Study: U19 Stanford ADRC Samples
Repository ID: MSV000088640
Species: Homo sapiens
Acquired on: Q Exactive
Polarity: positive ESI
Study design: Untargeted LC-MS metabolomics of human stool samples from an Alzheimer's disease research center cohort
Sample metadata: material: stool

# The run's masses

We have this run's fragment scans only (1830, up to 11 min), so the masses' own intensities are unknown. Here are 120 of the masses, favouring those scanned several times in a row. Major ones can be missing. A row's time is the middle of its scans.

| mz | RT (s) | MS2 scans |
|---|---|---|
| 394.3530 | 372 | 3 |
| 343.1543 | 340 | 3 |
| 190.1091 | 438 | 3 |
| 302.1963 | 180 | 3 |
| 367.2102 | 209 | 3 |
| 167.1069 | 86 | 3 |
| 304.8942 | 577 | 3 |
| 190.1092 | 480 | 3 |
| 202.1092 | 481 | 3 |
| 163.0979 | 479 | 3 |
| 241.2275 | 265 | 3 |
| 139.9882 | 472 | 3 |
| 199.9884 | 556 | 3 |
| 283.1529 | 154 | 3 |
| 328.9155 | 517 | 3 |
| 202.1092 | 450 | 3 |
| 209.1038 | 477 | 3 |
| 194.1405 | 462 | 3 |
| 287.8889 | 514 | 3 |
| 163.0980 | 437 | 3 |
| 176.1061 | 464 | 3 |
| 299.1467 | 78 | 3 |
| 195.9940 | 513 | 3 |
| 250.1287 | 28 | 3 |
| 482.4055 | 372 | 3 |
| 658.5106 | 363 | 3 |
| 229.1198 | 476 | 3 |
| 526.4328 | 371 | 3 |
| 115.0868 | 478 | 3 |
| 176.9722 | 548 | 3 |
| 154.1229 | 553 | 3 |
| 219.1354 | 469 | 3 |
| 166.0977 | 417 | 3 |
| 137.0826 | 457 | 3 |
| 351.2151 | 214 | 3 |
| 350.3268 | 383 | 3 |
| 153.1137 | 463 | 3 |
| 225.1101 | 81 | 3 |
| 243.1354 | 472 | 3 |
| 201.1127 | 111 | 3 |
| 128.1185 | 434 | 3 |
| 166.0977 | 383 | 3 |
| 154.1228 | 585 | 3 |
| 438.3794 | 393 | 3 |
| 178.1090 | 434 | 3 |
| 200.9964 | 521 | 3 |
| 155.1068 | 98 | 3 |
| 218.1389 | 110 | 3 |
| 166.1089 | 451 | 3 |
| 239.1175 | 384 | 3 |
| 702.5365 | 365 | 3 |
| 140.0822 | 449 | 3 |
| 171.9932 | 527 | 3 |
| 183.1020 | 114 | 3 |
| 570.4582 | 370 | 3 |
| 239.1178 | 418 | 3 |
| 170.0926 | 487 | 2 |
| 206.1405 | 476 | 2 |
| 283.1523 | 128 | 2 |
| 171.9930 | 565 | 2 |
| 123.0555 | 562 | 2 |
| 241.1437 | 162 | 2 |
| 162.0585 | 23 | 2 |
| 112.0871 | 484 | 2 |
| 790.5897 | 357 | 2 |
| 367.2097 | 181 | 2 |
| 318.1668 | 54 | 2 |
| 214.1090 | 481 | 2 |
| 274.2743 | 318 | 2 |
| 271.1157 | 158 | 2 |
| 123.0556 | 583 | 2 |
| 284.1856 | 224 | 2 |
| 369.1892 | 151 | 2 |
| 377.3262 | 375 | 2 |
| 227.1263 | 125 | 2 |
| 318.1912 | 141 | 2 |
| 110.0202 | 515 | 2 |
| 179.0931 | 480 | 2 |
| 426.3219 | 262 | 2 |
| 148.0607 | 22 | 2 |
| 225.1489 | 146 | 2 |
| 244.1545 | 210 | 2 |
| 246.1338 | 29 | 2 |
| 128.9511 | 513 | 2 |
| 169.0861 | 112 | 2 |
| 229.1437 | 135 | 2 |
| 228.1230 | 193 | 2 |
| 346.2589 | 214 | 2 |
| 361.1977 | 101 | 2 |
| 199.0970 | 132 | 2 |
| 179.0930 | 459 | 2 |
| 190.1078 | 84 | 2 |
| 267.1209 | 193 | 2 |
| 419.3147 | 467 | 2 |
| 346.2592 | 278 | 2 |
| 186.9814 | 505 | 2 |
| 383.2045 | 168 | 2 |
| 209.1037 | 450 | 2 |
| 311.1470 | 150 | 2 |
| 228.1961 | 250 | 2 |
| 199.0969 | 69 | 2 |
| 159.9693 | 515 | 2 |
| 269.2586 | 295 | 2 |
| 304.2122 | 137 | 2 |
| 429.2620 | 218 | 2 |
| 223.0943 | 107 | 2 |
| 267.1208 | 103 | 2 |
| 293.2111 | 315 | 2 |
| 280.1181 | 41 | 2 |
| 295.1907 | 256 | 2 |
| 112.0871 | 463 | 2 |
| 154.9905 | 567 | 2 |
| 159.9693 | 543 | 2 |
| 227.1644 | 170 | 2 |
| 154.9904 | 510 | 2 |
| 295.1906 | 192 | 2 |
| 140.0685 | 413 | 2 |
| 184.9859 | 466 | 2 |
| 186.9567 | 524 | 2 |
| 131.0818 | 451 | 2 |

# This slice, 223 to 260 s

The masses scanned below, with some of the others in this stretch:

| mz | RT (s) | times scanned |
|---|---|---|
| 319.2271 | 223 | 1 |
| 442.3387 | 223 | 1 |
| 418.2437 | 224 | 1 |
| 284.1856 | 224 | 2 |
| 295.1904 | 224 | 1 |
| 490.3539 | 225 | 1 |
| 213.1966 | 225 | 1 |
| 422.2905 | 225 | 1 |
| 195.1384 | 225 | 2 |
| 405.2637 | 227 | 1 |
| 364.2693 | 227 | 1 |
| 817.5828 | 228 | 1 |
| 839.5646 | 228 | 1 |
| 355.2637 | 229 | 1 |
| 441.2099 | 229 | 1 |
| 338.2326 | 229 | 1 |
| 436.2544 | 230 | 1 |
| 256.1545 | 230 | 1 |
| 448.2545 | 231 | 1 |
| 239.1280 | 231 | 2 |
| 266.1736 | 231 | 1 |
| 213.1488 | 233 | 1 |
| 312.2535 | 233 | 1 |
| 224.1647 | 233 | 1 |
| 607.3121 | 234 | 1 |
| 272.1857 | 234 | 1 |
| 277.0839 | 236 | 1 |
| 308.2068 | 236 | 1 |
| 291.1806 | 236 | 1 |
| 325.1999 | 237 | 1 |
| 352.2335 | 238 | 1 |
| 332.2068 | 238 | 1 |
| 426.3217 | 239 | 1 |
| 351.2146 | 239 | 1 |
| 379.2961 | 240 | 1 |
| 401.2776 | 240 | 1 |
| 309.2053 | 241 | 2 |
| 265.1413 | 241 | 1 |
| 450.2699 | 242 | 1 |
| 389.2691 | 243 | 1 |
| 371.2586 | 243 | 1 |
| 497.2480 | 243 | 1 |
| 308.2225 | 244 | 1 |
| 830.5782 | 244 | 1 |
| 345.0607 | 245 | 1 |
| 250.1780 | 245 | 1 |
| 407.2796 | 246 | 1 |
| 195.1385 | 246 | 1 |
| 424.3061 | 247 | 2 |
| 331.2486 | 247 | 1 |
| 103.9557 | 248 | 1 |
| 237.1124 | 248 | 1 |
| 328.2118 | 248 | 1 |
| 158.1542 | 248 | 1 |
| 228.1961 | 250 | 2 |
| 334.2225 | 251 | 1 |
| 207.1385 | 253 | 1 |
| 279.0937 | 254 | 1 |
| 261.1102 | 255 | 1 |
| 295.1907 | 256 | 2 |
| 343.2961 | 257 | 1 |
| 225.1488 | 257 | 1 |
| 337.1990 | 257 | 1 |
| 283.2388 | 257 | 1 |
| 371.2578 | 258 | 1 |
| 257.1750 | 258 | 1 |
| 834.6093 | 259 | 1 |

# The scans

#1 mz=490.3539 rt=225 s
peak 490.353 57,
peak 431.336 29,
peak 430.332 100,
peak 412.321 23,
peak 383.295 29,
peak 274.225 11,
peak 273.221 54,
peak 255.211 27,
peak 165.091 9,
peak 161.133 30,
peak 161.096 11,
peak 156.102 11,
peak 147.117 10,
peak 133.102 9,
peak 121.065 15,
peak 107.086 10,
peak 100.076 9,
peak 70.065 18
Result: The ion is C29H48NO5+. (p = 1.00). Class: Steroids and steroid derivatives.
Peak assignments: 70.065 C4H8N+; 100.076 C5H10NO+; 107.086 C8H11+; 121.065 C8H9O+; 133.102 C10H13+; 147.117 C11H15+; 156.102 C8H14NO2+; 161.096 C11H13O+; 161.133 C12H17+; 165.091 C10H13O2+; 255.211 C19H27+; 273.221 C19H29O+; 383.295 C26H39O2+; 412.321 C27H42NO2+ loss of C2H6O3; 430.332 C27H44NO3+ loss of C2H4O2; 490.353 C29H48NO5+ (precursor)

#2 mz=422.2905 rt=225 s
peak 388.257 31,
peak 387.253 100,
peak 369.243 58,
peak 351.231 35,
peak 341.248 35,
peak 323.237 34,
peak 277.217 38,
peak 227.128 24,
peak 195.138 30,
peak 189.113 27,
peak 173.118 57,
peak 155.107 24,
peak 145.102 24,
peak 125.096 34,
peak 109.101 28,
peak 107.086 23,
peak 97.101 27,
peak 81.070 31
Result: Ion C24H40NO5+, likely [M+NH4]+ of C24H36O5; structure open. (p = 0.94). Class: Steroids and steroid derivatives.
Possible structures for C24H36O5 [M+NH4]+ (probability): 3alpha-Hydroxy-1,7-dioxo-5beta-cholan-24-oic Acid, CC(CCC(=O)O)C1CCC2C3C(=O)CC4CC(O)CC(=O)C4(C)C3CCC12C, p=6%; 3alpha,11-Dihydroxy-12-oxo-5beta-chol-9(11)-en-24-oic Acid, CC(CCC(=O)O)C1CCC2C3CCC4CC(O)CCC4(C)C3=C(O)C(=O)C12C, p=4%; CC(CC(=O)C(=O)O)C1CCC2C3CCC4CC(O)CCC4(C)C3C(=O)CC12C, p=4%; 3a-7,12-diketo-cholanic-acid, CC(CCC(=O)O)C1CCC2C3C(=O)CC4CC(O)CCC4(C)C3CC(=O)C12C, p=4%; none of these, p=82%
Peak assignments: 81.070 C6H9+; 97.101 C7H13+; 107.086 C8H11+; 109.101 C8H13+; 125.096 C8H13O+; 145.102 C11H13+; 155.107 C9H15O2+; 173.118 C9H17O3+; 189.113 C9H17O4+; 195.138 C12H19O2+; 227.128 C12H19O4+; 277.217 C18H29O2+; 323.237 C23H31O+; 341.248 C23H33O2+; 351.231 C24H31O2+; 369.243 C24H33O3+ loss of 2 H2O + NH3; 387.253 C24H35O4+ loss of H2O + NH3

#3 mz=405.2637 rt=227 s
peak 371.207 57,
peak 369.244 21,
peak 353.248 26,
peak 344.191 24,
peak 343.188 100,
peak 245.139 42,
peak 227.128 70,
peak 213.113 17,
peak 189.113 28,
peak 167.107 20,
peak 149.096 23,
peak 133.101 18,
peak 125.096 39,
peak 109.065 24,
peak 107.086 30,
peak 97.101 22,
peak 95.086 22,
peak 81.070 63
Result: Comes out with scan 2, and the two masses fit one molecule, C24H36O5, as [M+NH4]+ there and [M+H]+ here. The ion is then C24H37O5+.
Peak assignments: 81.070 C6H9+; 95.086 C7H11+; 97.101 C7H13+; 107.086 C8H11+; 109.065 C7H9O+; 125.096 C8H13O+; 133.101 C10H13+; 149.096 C10H13O+; 167.107 C10H15O2+; 189.113 C9H17O4+; 213.113 C11H17O4+; 227.128 C12H19O4+; 245.139 C12H21O5+; 369.244 C24H33O3+ loss of 2 H2O

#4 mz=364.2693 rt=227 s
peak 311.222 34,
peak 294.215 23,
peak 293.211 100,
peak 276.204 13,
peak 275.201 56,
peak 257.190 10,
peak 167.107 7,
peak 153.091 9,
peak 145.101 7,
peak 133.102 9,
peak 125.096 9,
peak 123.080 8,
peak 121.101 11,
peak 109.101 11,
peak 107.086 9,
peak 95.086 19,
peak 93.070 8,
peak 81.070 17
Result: Ion C18H38NO6+, likely [M+NH4]+ of C18H34O6; structure open. (p = 0.96). Class: Fatty Acyls.
Possible structures for C18H34O6 [M+NH4]+ (probability): Phloionic acid, O=C(O)CCCCCCCC(O)C(O)CCCCCCCC(=O)O, p=46%; none of these, p=54%
Peak assignments: 81.070 C6H9+; 93.070 C7H9+; 95.086 C7H11+; 107.086 C8H11+; 109.101 C8H13+; 121.101 C9H13+; 123.080 C8H11O+; 125.096 C8H13O+; 133.102 C10H13+; 145.101 C11H13+; 153.091 C9H13O2+; 167.107 C10H15O2+; 275.201 C18H27O2+; 293.211 C18H29O3+; 311.222 C18H31O4+ loss of 2 H2O + NH3

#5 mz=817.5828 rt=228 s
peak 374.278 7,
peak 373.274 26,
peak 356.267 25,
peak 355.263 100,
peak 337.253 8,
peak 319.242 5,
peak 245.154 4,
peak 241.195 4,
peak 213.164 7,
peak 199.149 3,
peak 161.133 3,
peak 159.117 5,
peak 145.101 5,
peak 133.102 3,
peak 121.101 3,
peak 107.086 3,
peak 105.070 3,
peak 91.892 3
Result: The ion is C48H81O10+. (p = 1.00). Class: Steroids and steroid derivatives.
Peak assignments: 145.101 C11H13+; 159.117 C12H15+; 213.164 C16H21+; 241.195 C18H25+; 319.242 C24H31+; 337.253 C24H33O+; 355.263 C24H35O2+; 373.274 C24H37O3+

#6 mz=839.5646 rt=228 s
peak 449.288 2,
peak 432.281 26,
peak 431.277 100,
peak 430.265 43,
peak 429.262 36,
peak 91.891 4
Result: The ion is C48H80NaO10+. (p = 1.00). Class: Steroids and steroid derivatives.
Peak assignments: 429.262 C24H38NaO5+; 431.277 C24H40NaO5+

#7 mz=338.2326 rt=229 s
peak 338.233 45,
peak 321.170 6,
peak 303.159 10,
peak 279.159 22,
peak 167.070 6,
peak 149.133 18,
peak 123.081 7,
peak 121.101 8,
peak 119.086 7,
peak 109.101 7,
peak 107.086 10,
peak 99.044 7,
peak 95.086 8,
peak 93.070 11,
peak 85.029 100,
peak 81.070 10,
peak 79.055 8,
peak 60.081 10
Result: Lipid: CAR 12:3 (C19H31NO4, [M+H]+).
Peak assignments: 60.081 C3H10N+; 79.055 C6H7+; 81.070 C6H9+; 85.029 C4H5O2+; 93.070 C7H9+; 95.086 C7H11+; 99.044 C5H7O2+; 107.086 C8H11+; 109.101 C8H13+; 119.086 C9H11+; 121.101 C9H13+; 123.081 C8H11O+; 149.133 C11H17+; 167.070 C9H11O3+; 279.159 C16H23O4+ loss of C3H9N; 338.233 C19H32NO4+ (precursor)

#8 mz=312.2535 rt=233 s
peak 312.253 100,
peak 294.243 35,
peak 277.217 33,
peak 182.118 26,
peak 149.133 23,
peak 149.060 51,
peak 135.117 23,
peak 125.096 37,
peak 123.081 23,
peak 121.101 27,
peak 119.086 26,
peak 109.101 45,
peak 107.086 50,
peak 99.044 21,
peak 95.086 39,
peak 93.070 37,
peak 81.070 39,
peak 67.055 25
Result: The ion is C18H34NO3+. (p = 1.00).
Peak assignments: 67.055 C5H7+; 81.070 C6H9+; 93.070 C7H9+; 95.086 C7H11+; 99.044 C5H7O2+; 107.086 C8H11+; 109.101 C8H13+; 119.086 C9H11+; 121.101 C9H13+; 123.081 C8H11O+; 125.096 C8H13O+; 135.117 C10H15+; 149.060 C9H9O2+; 149.133 C11H17+; 182.118 C10H16NO2+; 277.217 C18H29O2+ loss of H2O + NH3; 294.243 C18H32NO2+ loss of H2O; 312.253 C18H34NO3+ (precursor)

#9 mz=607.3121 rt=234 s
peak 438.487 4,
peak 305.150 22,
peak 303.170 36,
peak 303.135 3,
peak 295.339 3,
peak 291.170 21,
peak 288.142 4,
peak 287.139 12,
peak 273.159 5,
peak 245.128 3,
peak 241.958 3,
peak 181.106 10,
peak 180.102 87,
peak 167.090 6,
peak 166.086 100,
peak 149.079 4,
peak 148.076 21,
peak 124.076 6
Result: Ion C33H43N4O7+, likely [M+H]+ of C33H42N4O7; structure open. (p = 0.92). Class: Tetrapyrroles and derivatives.
Peak assignments: 124.076 C7H10NO+; 148.076 C9H10NO+; 166.086 C9H12NO2+; 180.102 C10H14NO2+; 273.159 C16H21N2O2+; 287.139 C16H19N2O3+; 291.170 C16H23N2O3+; 303.170 C17H23N2O3+; 305.150 C16H21N2O4+

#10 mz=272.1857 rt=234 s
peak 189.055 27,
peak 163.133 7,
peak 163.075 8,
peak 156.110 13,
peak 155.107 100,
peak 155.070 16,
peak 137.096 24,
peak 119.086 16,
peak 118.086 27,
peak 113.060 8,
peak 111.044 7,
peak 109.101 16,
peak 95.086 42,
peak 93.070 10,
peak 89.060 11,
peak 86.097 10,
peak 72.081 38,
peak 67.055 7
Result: The ion is C14H26NO4+. (p = 0.98).
Peak assignments: 67.055 C5H7+; 93.070 C7H9+; 95.086 C7H11+; 109.101 C8H13+; 111.044 C6H7O2+; 113.060 C6H9O2+; 119.086 C9H11+; 137.096 C9H13O+; 155.070 C8H11O3+; 155.107 C9H15O2+; 163.133 C8H19O3+

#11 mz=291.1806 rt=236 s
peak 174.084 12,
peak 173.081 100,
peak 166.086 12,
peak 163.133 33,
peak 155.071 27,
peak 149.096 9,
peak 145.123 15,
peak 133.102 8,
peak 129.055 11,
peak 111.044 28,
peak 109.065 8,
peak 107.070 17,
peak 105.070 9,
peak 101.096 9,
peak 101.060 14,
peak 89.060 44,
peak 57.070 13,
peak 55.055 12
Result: Ion C14H27O6+, likely [M+H]+ of C14H26O6; structure open. (p = 0.95).
Possible structures for C14H26O6 [M+H]+ (probability): 6-[2-(2-butoxyethoxy)ethoxy]-6-oxohexanoic acid, CCCCOCCOCCOC(=O)CCCCC(=O)O, p=46%; none of these, p=54%
Peak assignments: 55.055 C4H7+; 57.070 C4H9+; 89.060 C4H9O2+; 101.060 C5H9O2+; 101.096 C6H13O+; 105.070 C8H9+; 107.070 C4H11O3+; 109.065 C7H9O+; 111.044 C6H7O2+; 129.055 C6H9O3+; 133.102 C10H13+; 145.123 C8H17O2+; 149.096 C10H13O+; 155.071 C8H11O3+; 163.133 C8H19O3+; 173.081 C8H13O4+

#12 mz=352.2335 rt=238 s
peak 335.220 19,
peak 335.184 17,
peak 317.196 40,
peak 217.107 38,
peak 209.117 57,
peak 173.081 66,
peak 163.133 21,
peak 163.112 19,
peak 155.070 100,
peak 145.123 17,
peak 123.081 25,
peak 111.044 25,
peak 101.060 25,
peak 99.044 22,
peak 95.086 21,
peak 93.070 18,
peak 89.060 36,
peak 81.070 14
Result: Ion formula probably C16H34NO7+. (p = 0.58).
Possible structures for C16H30O7 [M+NH4]+ (probability): 6-[2-[2-(2-butoxyethoxy)ethoxy]ethoxy]-6-oxohexanoic acid, CCCCOCCOCCOCCOC(=O)CCCCC(=O)O, p=20%; none of these, p=80%
Peak assignments: 81.070 C6H9+; 89.060 C4H9O2+; 93.070 C7H9+; 95.086 C7H11+; 99.044 C5H7O2+; 101.060 C5H9O2+; 111.044 C6H7O2+; 123.081 C8H11O+; 145.123 C8H17O2+; 155.070 C8H11O3+; 163.112 C11H15O+; 163.133 C8H19O3+; 173.081 C8H13O4+; 317.196 C16H29O6+ loss of H2O + NH3

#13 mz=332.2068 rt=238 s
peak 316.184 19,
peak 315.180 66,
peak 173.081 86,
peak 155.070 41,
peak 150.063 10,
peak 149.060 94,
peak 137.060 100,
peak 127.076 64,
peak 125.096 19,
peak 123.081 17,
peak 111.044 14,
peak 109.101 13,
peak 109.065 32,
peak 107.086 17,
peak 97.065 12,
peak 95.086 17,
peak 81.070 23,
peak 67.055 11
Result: The ion is C16H30NO6+. (p = 0.98).
Peak assignments: 67.055 C5H7+; 81.070 C6H9+; 95.086 C7H11+; 97.065 C6H9O+; 107.086 C8H11+; 109.065 C7H9O+; 109.101 C8H13+; 111.044 C6H7O2+; 123.081 C8H11O+; 125.096 C8H13O+; 127.076 C7H11O2+; 137.060 C8H9O2+; 149.060 C9H9O2+; 155.070 C8H11O3+; 173.081 C8H13O4+; 315.180 C16H27O6+ loss of NH3

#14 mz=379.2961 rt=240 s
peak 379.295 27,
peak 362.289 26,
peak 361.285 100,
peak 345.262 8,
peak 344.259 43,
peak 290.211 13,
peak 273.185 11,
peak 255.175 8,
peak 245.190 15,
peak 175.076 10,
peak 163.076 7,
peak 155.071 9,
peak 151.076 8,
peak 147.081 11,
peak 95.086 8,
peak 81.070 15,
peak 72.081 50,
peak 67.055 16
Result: Ion C22H39N2O3+, likely [M+H]+ of C22H38N2O3; structure open. (p = 0.88).
Peak assignments: 67.055 C5H7+; 72.081 C4H10N+; 81.070 C6H9+; 95.086 C7H11+; 147.081 C10H11O+; 151.076 C9H11O2+; 155.071 C8H11O3+; 163.076 C10H11O2+; 175.076 C11H11O2+; 245.190 C17H25O+; 290.211 C18H28NO2+ loss of C4H11NO; 344.259 C22H34NO2+ loss of H2O + NH3; 361.285 C22H37N2O2+ loss of H2O; 379.295 C22H39N2O3+ (precursor)

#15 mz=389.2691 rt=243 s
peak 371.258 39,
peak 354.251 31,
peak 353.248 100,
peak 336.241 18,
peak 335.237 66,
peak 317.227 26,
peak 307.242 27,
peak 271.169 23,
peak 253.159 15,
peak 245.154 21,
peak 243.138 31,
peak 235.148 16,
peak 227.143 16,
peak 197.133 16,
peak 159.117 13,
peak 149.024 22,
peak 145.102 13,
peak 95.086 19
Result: The ion is C24H37O4+. (p = 1.00). Class: Steroids and steroid derivatives.
Peak assignments: 95.086 C7H11+; 145.102 C11H13+; 149.024 C8H5O3+; 159.117 C12H15+; 197.133 C15H17+; 227.143 C16H19O+; 243.138 C16H19O2+; 245.154 C16H21O2+; 271.169 C18H23O2+; 307.242 C23H31+; 317.227 C24H29+; 335.237 C24H31O+ loss of 3 H2O; 353.248 C24H33O2+ loss of 2 H2O; 371.258 C24H35O3+ loss of H2O

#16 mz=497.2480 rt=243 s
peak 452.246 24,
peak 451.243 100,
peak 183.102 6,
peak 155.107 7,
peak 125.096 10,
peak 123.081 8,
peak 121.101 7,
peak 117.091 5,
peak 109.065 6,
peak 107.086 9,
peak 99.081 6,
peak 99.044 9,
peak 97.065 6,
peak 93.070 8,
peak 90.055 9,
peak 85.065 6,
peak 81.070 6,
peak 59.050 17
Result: Precursor loses CH2O2 to 451.243. By mass alone: 155.107 C9H15O2+, 125.096 C8H13O+, 123.081 C8H11O+, 121.101 C9H13+, 117.091 C6H13O2+, 109.065 C7H9O+, 107.086 C8H11+, 99.081 C6H11O+, 99.044 C5H7O2+, 97.065 C6H9O+, 93.070 C7H9+, 90.055 C3H8NO2+, 85.065 C5H9O+, 81.070 C6H9+, 59.050 C3H7O+. Ranked ion formulas (unconfirmed): C28H37N2O4S+, score 0.48. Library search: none.

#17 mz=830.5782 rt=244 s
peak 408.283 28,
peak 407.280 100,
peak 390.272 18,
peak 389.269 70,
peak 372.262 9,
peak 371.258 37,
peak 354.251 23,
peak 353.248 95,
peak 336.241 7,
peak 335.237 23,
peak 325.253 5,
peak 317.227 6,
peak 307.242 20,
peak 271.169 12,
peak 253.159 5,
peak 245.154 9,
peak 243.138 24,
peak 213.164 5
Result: [2M+NH4]+ of C24H38O5; best candidate, uncertain: 7-Ketodeoxycholic acid, CC(CCC(=O)O)C1CCC2C3C(=O)CC4CC(O)CCC4(C)C3CC(O)C12C. (p = 0.60). Class: Steroids and steroid derivatives. Another ion of the same compound would help confirm this.
Peak assignments: 213.164 C16H21+; 243.138 C16H19O2+; 245.154 C16H21O2+; 253.159 C18H21O+; 271.169 C18H23O2+; 307.242 C23H31+; 317.227 C24H29+; 325.253 C23H33O+; 335.237 C24H31O+; 353.248 C24H33O2+; 371.258 C24H35O3+; 389.269 C24H37O4+; 407.280 C24H39O5+

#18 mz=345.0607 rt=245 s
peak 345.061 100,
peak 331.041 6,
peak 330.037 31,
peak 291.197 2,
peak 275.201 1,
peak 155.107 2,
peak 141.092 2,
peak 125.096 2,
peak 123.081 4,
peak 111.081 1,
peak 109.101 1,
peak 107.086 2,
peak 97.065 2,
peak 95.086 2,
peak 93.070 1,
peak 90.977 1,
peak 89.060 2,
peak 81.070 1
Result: Ion C17H13O8+, likely [M+H]+ of C17H12O8; structure open. (p = 0.92).
Peak assignments: 330.037 C16H10O8+•; 345.061 C17H13O8+ (precursor)

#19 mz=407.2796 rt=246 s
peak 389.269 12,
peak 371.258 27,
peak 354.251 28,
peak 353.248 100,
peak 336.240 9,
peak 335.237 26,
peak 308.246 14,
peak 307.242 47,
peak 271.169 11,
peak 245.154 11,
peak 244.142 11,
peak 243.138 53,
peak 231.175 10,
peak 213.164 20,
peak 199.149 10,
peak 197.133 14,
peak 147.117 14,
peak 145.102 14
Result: Comes out with scan 17, and the two masses fit one molecule, C24H38O5, as [2M+NH4]+ there and [M+H]+ here. From this scan alone: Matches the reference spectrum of 3-alpha-7-beta-12-keto. Formula C24H38O5, ion [M+H]+, structure CC(CCC(=O)O)C1CCC2C3C(O)CC4CC(O)CCC4(C)C3CC(=O)C12C. Class: Lipids and lipid-like molecules / Steroids and steroid derivatives.
Peak assignments: 145.102 C11H13+; 147.117 C11H15+; 197.133 C15H17+; 199.149 C15H19+; 213.164 C16H21+; 231.175 C16H23O+; 245.154 C16H21O2+; 307.242 C23H31+; 335.237 C24H31O+; 353.248 C24H33O2+ loss of 3 H2O; 371.258 C24H35O3+ loss of 2 H2O; 389.269 C24H37O4+ loss of H2O

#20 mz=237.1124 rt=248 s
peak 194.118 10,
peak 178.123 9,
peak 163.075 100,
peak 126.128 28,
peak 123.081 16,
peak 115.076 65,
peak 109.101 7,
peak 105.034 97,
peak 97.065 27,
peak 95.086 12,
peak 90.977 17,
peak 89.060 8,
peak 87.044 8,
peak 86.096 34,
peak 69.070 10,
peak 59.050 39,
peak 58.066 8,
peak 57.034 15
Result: By mass alone: 123.081 C8H11O+, 115.076 C6H11O2+, 109.101 C8H13+, 97.065 C6H9O+, 95.086 C7H11+, 89.060 C4H9O2+, 87.044 C4H7O2+, 86.096 C5H12N+, 69.070 C5H9+, 59.050 C3H7O+, 58.066 C3H8N+, 57.034 C3H5O+. Commonly read as 86.096 (leucine or isoleucine immonium), though other structures fit. No confident formula. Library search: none.

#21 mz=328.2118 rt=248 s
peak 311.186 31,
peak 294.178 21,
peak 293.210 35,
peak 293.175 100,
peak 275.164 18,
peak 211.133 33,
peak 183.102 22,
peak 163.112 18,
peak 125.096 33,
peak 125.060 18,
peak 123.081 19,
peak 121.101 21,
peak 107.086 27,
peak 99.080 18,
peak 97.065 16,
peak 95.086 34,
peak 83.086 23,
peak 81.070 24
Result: Ion formula probably C17H30NO5+. (p = 0.59).
Peak assignments: 81.070 C6H9+; 83.086 C6H11+; 95.086 C7H11+; 97.065 C6H9O+; 99.080 C6H11O+; 107.086 C8H11+; 121.101 C9H13+; 123.081 C8H11O+; 125.060 C7H9O2+; 125.096 C8H13O+; 163.112 C11H15O+; 183.102 C10H15O3+; 211.133 C12H19O3+; 275.164 C17H23O3+ loss of 2 H2O + NH3; 293.175 C17H25O4+ loss of H2O + NH3; 311.186 C17H27O5+ loss of NH3

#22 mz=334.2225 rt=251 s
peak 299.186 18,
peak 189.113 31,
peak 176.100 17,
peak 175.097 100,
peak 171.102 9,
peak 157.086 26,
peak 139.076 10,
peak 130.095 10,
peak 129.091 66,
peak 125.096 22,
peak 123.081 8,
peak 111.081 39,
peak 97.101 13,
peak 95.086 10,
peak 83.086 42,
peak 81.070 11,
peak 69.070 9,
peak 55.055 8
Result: Ion C16H32NO6+, likely [M+NH4]+ of C16H28O6; structure open. (p = 0.96).
Peak assignments: 55.055 C4H7+; 69.070 C5H9+; 81.070 C6H9+; 83.086 C6H11+; 95.086 C7H11+; 97.101 C7H13+; 111.081 C7H11O+; 123.081 C8H11O+; 125.096 C8H13O+; 129.091 C7H13O2+; 139.076 C8H11O2+; 157.086 C8H13O3+; 171.102 C9H15O3+; 175.097 C8H15O4+; 189.113 C9H17O4+; 299.186 C16H27O5+ loss of H2O + NH3

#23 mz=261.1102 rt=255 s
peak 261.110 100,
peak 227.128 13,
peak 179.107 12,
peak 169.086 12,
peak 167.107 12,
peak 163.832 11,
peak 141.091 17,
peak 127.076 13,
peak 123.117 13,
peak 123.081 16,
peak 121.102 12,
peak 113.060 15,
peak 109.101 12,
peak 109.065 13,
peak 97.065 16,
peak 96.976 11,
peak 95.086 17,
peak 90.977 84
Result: Ion C13H18NaO4+, likely [M+Na]+ of C13H18O4; structure open. Another ion of the same compound would help confirm this. (p = 0.77).
Peak assignments: 95.086 C7H11+; 97.065 C6H9O+; 109.065 C7H9O+; 109.101 C8H13+; 113.060 C6H9O2+; 121.102 C9H13+; 123.081 C8H11O+; 123.117 C9H15+; 127.076 C7H11O2+; 141.091 C8H13O2+; 167.107 C10H15O2+ loss of C3H3NaO2; 169.086 C9H13O3+ loss of C4H5NaO; 179.107 C11H15O2+ loss of C2H3NaO2; 261.110 C13H18NaO4+ (precursor)

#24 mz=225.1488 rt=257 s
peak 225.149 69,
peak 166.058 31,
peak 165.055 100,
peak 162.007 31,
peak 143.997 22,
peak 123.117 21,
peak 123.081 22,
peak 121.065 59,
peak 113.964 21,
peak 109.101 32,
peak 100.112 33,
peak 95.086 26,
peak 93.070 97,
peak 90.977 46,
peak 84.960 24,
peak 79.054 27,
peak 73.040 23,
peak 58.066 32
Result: Ion C13H21O3+, likely [M+H]+ of C13H20O3; structure open. (p = 0.78).
Peak assignments: 79.054 C6H7+; 93.070 C7H9+; 95.086 C7H11+; 109.101 C8H13+; 121.065 C8H9O+; 123.081 C8H11O+; 123.117 C9H15+; 225.149 C13H21O3+ (precursor)

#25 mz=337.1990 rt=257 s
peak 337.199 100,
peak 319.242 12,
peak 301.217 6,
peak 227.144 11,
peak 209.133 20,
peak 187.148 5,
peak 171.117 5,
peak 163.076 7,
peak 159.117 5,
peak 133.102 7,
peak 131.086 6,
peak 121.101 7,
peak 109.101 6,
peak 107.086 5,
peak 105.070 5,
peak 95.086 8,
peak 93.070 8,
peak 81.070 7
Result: Ion C17H30NaO5+, likely [M+Na]+ of C17H30O5; structure open. Another ion of the same compound would help confirm this. (p = 0.82).
Peak assignments: 81.070 C6H9+; 93.070 C7H9+; 95.086 C7H11+; 105.070 C8H9+; 107.086 C8H11+; 109.101 C8H13+; 121.101 C9H13+; 131.086 C10H11+; 133.102 C10H13+; 159.117 C12H15+; 163.076 C10H11O2+; 171.117 C13H15+; 187.148 C14H19+; 209.133 C16H17+; 227.144 C16H19O+; 337.199 C17H30NaO5+ (precursor)

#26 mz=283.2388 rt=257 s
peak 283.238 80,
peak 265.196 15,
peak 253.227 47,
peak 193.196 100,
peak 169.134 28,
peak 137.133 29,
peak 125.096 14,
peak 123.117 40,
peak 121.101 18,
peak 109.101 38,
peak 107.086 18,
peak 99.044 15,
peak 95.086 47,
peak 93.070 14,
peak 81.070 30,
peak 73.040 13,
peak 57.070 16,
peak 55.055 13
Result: Ion C16H31N2O2+, likely [M+H]+ of C16H30N2O2; structure open. (p = 0.82).
Peak assignments: 55.055 C4H7+; 57.070 C4H9+; 73.040 C2H5N2O+; 81.070 C6H9+; 93.070 C7H9+; 95.086 C7H11+; 99.044 C5H7O2+; 107.086 C8H11+; 109.101 C8H13+; 121.101 C9H13+; 123.117 C9H15+; 125.096 C8H13O+; 137.133 C10H17+; 169.134 C9H17N2O+; 193.196 C14H25+ loss of C2H6N2O2; 253.227 C15H29N2O+ loss of CH2O; 283.238 C16H31N2O2+ (precursor)

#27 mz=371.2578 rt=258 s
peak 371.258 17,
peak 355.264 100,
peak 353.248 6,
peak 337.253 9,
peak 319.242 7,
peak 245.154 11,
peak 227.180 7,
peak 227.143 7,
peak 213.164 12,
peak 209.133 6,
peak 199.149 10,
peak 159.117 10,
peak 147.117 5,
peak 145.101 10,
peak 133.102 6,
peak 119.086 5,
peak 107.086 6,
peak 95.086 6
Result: The ion is C24H35O3+.

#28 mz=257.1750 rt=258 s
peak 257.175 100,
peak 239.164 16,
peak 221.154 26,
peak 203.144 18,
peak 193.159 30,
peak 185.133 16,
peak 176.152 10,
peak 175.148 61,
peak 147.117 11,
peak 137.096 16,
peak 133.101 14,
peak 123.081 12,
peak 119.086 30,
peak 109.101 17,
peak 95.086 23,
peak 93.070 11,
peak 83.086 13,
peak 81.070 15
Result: Tentatively the lipid FA 14:2;O2 (C14H24O4, [M+H]+). (p = 0.65).
Peak assignments: 81.070 C6H9+; 83.086 C6H11+; 93.070 C7H9+; 95.086 C7H11+; 109.101 C8H13+; 119.086 C9H11+; 123.081 C8H11O+; 133.101 C10H13+; 137.096 C9H13O+; 147.117 C11H15+; 175.148 C13H19+; 185.133 C14H17+; 193.159 C13H21O+ loss of CH2O2 + H2O; 203.144 C14H19O+ loss of 3 H2O; 221.154 C14H21O2+ loss of 2 H2O; 239.164 C14H23O3+ loss of H2O; 257.175 C14H25O4+ (precursor)

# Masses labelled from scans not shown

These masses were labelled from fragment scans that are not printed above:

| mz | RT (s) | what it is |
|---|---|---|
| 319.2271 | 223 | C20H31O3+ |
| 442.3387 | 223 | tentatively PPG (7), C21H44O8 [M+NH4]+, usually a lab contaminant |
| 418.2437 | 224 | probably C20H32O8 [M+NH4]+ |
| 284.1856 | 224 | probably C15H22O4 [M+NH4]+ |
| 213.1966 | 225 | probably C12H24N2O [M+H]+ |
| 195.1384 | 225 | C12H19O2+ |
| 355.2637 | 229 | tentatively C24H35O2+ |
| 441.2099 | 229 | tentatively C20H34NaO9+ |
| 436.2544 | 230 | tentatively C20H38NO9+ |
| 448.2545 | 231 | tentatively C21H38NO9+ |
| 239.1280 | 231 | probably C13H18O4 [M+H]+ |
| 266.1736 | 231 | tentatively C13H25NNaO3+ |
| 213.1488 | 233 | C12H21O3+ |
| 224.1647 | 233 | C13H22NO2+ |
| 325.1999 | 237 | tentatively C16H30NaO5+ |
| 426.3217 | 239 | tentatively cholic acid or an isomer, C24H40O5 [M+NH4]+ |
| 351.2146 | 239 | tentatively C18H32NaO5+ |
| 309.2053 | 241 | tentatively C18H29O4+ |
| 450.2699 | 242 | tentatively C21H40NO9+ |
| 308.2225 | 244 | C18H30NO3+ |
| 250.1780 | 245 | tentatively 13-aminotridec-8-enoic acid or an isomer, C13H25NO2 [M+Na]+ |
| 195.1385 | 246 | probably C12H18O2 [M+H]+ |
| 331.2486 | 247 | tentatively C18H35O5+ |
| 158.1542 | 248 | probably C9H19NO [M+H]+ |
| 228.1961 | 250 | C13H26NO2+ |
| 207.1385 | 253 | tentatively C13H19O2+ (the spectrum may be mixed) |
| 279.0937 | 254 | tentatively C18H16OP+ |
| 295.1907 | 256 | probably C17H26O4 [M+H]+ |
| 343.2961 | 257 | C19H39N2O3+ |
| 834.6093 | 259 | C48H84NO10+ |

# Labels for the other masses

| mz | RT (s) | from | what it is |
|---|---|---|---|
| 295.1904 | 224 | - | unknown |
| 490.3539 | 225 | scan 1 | C29H48NO5+ |
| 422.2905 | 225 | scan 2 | probably C24H36O5 [M+NH4]+ |
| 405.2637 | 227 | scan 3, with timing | probably [M+H]+ of the molecule that gives 422.2905 (C24H36O5) |
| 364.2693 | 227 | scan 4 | probably C18H34O6 [M+NH4]+ |
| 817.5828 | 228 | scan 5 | C48H81O10+ |
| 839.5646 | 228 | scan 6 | C48H80NaO10+ |
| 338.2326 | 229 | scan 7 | CAR 12:3, C19H31NO4 [M+H]+ |
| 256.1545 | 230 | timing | probably [M+NH4]+ of the molecule that gives 239.1280 (C13H18O4) |
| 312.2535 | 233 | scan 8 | C18H34NO3+ |
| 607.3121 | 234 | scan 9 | probably C33H42N4O7 [M+H]+ |
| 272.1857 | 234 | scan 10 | C14H26NO4+ |
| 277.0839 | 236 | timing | probably [M+K]+ of the molecule that gives 239.1280 (C13H18O4) |
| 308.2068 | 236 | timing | probably [M+NH4]+ of the molecule that gives 291.1806 (C14H26O6) |
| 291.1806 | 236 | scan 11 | probably C14H26O6 [M+H]+ |
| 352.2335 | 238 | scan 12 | tentatively C16H34NO7+ |
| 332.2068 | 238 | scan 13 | C16H30NO6+ |
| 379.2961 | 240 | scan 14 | probably C22H38N2O3 [M+H]+ |
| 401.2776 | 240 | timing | probably [M+Na]+ of the molecule that gives 379.2961 (C22H38N2O3) |
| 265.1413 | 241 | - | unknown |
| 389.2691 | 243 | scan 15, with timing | probably [M+H-H2O]+ of the molecule that gives 407.2796 (putatively 3-alpha-7-beta-12-keto) |
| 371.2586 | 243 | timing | probably [M+H-2H2O]+ of the molecule that gives 407.2796 (putatively 3-alpha-7-beta-12-keto) |
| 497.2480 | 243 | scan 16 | unknown |
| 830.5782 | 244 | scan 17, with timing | tentatively 7-Ketodeoxycholic acid, C24H38O5 [2M+NH4]+, though it may just be [2M+NH4]+ of the molecule that gives 407.2796 (putatively 3-alpha-7-beta-12-keto) |
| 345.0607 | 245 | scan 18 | probably C17H12O8 [M+H]+ |
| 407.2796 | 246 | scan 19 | putatively 3-alpha-7-beta-12-keto, C24H38O5 [M+H]+ |
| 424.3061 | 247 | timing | probably [M+NH4]+ of the molecule that gives 407.2796 (putatively 3-alpha-7-beta-12-keto) |
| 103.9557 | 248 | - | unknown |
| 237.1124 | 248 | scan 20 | unknown |
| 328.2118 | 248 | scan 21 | tentatively C17H30NO5+ |
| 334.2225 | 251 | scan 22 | probably C16H28O6 [M+NH4]+ |
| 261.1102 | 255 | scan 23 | probably C13H18O4 [M+Na]+ |
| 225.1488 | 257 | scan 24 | probably C13H20O3 [M+H]+ |
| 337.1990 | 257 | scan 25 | probably C17H30O5 [M+Na]+ |
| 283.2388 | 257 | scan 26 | probably C16H30N2O2 [M+H]+ |
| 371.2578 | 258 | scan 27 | probably C24H35O3+ |
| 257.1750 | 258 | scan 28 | tentatively FA 14:2;O2, C14H24O4 [M+H]+ |

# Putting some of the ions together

- At 225 s, 2 masses probably come from one molecule, C24H36O5: 422.2905 [M+NH4]+ and 405.2637 [M+H]+.
- At 231 s, 3 masses probably come from one molecule, C13H18O4: 239.1280 [M+H]+, 256.1545 [M+NH4]+ and 277.0839 [M+K]+.
- At 236 s, 2 masses probably come from one molecule, C14H26O6: 291.1806 [M+H]+ and 308.2068 [M+NH4]+.
- At 240 s, 2 masses probably come from one molecule, C22H38N2O3: 379.2961 [M+H]+ and 401.2776 [M+Na]+.
- At 246 s, 4 masses probably come from one molecule, putatively 3-alpha-7-beta-12-keto (C24H38O5): 407.2796 [M+H]+, 424.3061 [M+NH4]+, 389.2691 [M+H-H2O]+ and 371.2586 [M+H-2H2O]+.